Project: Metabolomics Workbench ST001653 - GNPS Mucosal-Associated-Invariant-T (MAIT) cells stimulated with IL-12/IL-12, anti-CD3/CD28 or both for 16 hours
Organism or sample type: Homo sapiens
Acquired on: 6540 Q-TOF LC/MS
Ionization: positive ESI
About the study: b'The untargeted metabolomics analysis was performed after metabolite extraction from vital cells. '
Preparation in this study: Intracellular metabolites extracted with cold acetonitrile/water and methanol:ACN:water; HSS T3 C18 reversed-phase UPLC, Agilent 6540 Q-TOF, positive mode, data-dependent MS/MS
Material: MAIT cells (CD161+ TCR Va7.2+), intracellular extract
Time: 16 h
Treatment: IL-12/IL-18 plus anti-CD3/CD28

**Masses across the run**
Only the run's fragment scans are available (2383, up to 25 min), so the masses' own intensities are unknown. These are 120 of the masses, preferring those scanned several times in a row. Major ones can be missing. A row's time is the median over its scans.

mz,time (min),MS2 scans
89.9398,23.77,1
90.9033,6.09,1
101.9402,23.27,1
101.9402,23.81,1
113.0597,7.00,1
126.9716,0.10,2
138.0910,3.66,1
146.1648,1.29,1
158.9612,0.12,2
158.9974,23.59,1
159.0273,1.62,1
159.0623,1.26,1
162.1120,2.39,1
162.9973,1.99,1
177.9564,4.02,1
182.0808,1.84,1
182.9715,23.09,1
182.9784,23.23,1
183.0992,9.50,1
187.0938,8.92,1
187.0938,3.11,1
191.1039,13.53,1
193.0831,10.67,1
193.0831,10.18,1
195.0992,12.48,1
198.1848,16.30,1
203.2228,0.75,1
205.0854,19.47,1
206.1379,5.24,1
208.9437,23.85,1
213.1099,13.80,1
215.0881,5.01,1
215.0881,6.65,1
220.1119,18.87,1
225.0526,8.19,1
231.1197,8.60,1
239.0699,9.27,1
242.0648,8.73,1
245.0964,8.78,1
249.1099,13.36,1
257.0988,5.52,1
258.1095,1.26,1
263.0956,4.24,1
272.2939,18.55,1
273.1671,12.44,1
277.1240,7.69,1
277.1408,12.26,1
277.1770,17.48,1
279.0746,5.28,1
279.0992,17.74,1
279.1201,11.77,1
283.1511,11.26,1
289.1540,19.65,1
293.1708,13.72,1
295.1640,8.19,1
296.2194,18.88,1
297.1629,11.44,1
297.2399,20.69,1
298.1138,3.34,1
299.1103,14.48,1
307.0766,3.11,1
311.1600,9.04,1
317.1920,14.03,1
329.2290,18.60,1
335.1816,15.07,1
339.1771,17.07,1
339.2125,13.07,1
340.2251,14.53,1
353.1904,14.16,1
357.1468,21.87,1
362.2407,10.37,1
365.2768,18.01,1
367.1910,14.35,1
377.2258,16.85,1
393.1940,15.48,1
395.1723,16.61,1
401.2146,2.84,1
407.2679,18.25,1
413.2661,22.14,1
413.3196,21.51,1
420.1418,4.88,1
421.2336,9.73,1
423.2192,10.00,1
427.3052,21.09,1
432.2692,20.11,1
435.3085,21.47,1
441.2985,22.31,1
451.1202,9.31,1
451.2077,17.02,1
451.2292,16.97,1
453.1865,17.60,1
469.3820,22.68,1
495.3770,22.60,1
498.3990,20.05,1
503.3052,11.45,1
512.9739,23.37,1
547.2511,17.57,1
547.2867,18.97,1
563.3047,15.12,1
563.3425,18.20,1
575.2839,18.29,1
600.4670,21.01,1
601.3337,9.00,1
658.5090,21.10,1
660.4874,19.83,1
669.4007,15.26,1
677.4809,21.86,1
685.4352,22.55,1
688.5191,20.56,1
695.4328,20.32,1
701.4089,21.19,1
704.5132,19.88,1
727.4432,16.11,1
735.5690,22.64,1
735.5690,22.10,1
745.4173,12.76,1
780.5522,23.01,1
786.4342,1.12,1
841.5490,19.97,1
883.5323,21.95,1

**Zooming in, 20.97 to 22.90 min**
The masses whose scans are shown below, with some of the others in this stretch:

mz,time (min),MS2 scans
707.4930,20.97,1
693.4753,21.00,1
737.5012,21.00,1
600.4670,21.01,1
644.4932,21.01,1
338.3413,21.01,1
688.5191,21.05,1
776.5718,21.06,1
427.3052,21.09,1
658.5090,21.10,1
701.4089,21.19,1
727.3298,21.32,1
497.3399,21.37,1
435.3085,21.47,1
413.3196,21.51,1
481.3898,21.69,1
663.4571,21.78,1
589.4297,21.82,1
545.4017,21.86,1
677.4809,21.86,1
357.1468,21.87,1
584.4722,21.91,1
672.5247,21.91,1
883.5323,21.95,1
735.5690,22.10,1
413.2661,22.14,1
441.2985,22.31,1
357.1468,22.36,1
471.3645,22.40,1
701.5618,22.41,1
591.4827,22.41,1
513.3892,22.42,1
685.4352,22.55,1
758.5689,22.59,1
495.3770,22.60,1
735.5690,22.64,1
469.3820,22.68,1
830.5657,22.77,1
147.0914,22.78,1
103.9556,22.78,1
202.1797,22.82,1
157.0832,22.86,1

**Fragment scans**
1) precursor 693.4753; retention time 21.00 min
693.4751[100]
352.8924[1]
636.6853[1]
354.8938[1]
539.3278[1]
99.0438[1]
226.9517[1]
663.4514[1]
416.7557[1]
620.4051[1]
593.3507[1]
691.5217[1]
Ion formula probably C34H70NaO12+. This ion alone may not settle the call.

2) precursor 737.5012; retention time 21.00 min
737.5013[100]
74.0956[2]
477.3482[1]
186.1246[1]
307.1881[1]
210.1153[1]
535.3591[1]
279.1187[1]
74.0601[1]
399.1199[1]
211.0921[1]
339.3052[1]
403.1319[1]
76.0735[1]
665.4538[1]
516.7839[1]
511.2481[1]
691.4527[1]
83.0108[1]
Ion formula probably C36H74NaO13+. A better scan would help confirm this.

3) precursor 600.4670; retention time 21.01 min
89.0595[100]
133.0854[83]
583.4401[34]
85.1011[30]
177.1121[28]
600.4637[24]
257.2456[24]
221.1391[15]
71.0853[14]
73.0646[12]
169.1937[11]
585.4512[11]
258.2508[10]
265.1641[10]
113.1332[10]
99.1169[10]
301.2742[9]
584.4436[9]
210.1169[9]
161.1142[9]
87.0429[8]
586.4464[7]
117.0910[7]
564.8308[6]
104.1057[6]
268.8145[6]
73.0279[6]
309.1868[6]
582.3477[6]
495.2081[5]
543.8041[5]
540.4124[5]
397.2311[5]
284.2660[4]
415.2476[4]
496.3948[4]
Composition C30H66NO10+; not identified further. A better scan would help confirm this. (p = 0.98).
Peak assignments:
  600.4637 C30H66NO10+ precursor
  583.4401 C30H63O10+ (NH3 lost)
  540.4124 C27H58NO9+ (C3H8O lost)
  301.2742 C18H37O3+
  265.1641 C12H25O6+
  257.2456 C16H33O2+
  221.1391 C10H21O5+
  177.1121 C8H17O4+
  133.0854 C6H13O3+
  117.0910 C6H13O2+
  113.1332 C8H17+
  99.1169 C7H15+
  89.0595 C4H9O2+
  87.0429 C4H7O2+
  85.1011 C6H13+
  73.0646 C4H9O+
  73.0279 C3H5O2+
  71.0853 C5H11+

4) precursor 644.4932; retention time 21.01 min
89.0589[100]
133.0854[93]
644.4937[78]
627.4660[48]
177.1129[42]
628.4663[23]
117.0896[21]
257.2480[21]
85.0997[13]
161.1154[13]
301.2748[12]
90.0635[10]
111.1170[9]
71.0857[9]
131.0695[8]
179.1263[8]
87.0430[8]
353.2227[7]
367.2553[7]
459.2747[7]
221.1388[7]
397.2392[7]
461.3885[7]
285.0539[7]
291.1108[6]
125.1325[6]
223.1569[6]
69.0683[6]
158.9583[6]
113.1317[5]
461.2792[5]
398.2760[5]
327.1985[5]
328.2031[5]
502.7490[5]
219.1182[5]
Level 3: related to the [M+NH4]+ ion of Polidocanol, CCCCCCCCCCCCOCCOCCOCCOCCOCCOCCOCCOCCOCCO, with +C2H4O (+44.0262 Da). (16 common, 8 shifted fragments) Likely C32H66O11, observed as [M+NH4]+. The formula is firmer than the structure.
Peak assignments:
  644.4937 C32H70NO11+ precursor
  627.4660 C32H67O11+ (NH3 lost)
  301.2748 C18H37O3+
  257.2480 C16H33O2+
  221.1388 C10H21O5+
  133.0854 C6H13O3+
  131.0695 C6H11O3+
  125.1325 C9H17+
  113.1317 C8H17+
  111.1170 C8H15+
  89.0589 C4H9O2+
  87.0430 C4H7O2+
  71.0857 C5H11+

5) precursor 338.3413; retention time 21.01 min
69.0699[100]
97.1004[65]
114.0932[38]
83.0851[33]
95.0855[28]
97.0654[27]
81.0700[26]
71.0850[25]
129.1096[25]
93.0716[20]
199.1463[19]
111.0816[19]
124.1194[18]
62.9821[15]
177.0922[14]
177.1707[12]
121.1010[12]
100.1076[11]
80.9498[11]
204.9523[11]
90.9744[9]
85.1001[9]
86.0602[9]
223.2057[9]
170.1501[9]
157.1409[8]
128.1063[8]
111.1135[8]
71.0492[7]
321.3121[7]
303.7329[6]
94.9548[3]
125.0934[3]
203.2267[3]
Composition C22H44NO+; not identified further. (p = 1.00).
Peak assignments:
  223.2057 C15H27O+
  128.1063 C7H14NO+
  121.1010 C9H13+
  97.1004 C7H13+
  97.0654 C6H9O+
  95.0855 C7H11+
  86.0602 C4H8NO+
  85.1001 C6H13+
  83.0851 C6H11+
  81.0700 C6H9+
  71.0850 C5H11+
  71.0492 C4H7O+
  69.0699 C5H9+

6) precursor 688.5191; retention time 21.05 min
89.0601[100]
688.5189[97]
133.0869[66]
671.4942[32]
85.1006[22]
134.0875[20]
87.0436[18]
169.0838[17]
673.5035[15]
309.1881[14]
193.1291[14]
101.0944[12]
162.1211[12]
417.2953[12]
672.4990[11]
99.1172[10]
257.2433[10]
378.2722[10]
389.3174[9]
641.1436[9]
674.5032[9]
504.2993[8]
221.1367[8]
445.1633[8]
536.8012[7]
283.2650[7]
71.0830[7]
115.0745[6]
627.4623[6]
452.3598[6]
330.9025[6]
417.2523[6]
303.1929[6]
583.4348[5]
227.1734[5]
Ion C34H74NO12+, likely [M+NH4]+ of C34H70O12; structure open.

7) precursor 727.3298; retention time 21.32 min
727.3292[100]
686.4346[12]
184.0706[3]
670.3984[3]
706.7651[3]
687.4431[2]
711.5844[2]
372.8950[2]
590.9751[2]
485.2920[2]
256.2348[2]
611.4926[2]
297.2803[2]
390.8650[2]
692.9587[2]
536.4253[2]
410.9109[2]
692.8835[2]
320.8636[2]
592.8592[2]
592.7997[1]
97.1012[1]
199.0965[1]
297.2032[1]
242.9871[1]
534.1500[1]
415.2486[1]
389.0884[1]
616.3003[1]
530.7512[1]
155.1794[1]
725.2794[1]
Low-mass fragments fit 155.1794 C11H23+, 97.1012 C7H13+.

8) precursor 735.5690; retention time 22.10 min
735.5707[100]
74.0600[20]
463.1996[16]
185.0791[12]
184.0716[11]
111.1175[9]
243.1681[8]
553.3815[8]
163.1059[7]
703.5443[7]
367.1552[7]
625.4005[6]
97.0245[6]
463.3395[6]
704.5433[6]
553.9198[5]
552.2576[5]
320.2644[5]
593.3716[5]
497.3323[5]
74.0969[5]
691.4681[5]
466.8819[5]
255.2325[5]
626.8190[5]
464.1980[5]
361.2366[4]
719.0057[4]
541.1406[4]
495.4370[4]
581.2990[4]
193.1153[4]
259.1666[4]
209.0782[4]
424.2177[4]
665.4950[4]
Neutral losses: CH4O to 703.5443. Low-mass fragments fit 111.1175 C8H15+, 74.0969 C4H12N+, 74.0600 C3H8NO+.

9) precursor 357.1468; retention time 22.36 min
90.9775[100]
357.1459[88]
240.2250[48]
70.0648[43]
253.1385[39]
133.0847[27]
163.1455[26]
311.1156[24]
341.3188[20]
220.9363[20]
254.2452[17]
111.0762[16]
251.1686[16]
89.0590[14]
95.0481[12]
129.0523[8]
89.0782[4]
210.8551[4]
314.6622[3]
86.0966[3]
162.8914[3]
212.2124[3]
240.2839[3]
Low-mass fragments fit 89.0590 C4H9O2+, 70.0648 C4H8N+.

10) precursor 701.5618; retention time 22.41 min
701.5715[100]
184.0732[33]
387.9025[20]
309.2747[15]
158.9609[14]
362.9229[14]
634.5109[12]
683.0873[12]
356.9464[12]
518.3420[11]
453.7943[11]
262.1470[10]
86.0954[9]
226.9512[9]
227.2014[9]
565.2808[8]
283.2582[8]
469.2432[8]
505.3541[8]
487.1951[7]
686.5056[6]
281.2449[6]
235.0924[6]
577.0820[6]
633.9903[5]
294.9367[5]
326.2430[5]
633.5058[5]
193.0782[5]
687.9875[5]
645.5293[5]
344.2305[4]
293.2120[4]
Lipid: SM 34:2;O2 (C39H77N2O6P, [M+H]+).
Peak assignments:
  645.5293 C36H74N2O5P+ (C3H4O lost)
  326.2430 C15H37NO4P+
  227.2014 C14H27O2+
  184.0732 C5H15NO4P+
  86.0954 C5H12N+

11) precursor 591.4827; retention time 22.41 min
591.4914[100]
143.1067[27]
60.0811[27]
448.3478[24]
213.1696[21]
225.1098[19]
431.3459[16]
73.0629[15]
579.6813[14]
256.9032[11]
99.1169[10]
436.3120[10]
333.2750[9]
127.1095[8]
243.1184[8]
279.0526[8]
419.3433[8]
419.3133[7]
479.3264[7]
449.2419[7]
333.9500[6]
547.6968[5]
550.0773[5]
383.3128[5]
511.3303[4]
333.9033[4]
Low-mass fragments fit 143.1067 C8H15O2+, 99.1169 C7H15+, 60.0811 C3H10N+.

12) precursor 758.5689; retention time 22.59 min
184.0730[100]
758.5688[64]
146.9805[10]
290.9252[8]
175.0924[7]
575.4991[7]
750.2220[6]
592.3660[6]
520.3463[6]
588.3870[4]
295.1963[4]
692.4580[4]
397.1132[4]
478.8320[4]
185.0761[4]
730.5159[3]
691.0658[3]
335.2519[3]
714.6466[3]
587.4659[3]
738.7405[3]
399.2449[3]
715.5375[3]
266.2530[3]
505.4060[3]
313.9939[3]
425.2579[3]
Ion C42H81NO8P+, likely [M+H]+ of C42H80NO8P; structure open. (p = 0.92). Likely class: Glycerophospholipids.
Peak assignments:
  758.5688 C42H81NO8P+ precursor
  575.4991 C37H67O4+
  184.0730 C5H15NO4P+

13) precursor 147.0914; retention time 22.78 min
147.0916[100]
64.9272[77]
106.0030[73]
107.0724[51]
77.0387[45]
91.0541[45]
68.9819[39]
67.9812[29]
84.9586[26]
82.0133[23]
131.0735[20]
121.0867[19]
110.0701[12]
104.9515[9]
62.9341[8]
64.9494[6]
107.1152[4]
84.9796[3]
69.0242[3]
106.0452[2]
Ion formula probably C9H11N2+. A better scan would help confirm this. Some main peaks are unassigned, so the spectrum may be mixed.

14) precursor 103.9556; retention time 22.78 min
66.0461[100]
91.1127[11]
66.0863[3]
Reads as inorganic or metal-containing ion. A better scan would help confirm this. (p = 0.78)

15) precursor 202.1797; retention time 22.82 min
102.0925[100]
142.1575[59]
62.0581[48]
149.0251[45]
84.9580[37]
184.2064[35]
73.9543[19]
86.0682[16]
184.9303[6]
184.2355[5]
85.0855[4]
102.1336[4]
Ion formula probably C11H24NO2+. Some main peaks are unassigned, so the spectrum may be mixed.

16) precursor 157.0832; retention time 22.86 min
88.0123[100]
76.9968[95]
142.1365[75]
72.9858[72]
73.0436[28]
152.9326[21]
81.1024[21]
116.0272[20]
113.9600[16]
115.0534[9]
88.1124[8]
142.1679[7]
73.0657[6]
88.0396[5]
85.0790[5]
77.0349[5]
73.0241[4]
Unknown.

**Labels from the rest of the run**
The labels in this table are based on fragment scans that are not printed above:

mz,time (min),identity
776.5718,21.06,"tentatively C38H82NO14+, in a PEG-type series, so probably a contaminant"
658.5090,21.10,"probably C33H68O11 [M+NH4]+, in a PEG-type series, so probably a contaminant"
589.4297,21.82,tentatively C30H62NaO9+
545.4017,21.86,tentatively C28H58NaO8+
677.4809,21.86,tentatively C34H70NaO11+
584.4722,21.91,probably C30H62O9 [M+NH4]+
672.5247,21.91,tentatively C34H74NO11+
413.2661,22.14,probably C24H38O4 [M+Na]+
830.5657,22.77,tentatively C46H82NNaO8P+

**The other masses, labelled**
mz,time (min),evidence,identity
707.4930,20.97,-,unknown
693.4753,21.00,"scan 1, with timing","probably [M+Na]+ of the molecule that gives 688.5191 (C34H70O12), in a PEG-type series, so probably a contaminant"
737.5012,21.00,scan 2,"tentatively C36H74NaO13+, in a PEG-type series, so probably a contaminant"
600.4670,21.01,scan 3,"probably C30H66NO10+, in a PEG-type series, so probably a contaminant"
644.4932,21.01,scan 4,"probably C32H66O11 [M+NH4]+, in a PEG-type series, so probably a contaminant"
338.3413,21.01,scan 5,C22H44NO+
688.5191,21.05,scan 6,"probably C34H70O12 [M+NH4]+, in a PEG-type series, so probably a contaminant"
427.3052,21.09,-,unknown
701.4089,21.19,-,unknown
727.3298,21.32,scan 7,unknown
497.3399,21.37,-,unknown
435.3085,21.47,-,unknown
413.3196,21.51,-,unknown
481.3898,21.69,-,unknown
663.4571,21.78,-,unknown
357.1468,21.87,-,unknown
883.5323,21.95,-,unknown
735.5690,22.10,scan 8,unknown
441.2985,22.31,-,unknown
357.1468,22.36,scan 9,unknown
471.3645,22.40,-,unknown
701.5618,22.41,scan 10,"SM 34:2;O2, C39H77N2O6P [M+H]+"
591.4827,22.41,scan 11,unknown
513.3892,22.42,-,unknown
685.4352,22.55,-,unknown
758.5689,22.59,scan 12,probably C42H80NO8P [M+H]+
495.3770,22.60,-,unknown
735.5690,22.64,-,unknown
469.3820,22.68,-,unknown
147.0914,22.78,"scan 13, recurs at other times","tentatively C9H11N2+ (the spectrum may be mixed) (perhaps background, or a peak's tail)"
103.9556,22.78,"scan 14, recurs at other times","probably an inorganic or metal-containing ion (perhaps background, or a peak's tail)"
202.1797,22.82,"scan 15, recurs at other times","tentatively C11H24NO2+ (the spectrum may be mixed) (perhaps background, or a peak's tail)"
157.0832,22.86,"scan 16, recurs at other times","unknown (perhaps background, or a peak's tail)"

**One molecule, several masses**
- At 21.05 min, 2 masses probably come from one molecule, C34H70O12, in a PEG-type series, so probably a contaminant: 688.5191 [M+NH4]+ and 693.4753 [M+Na]+.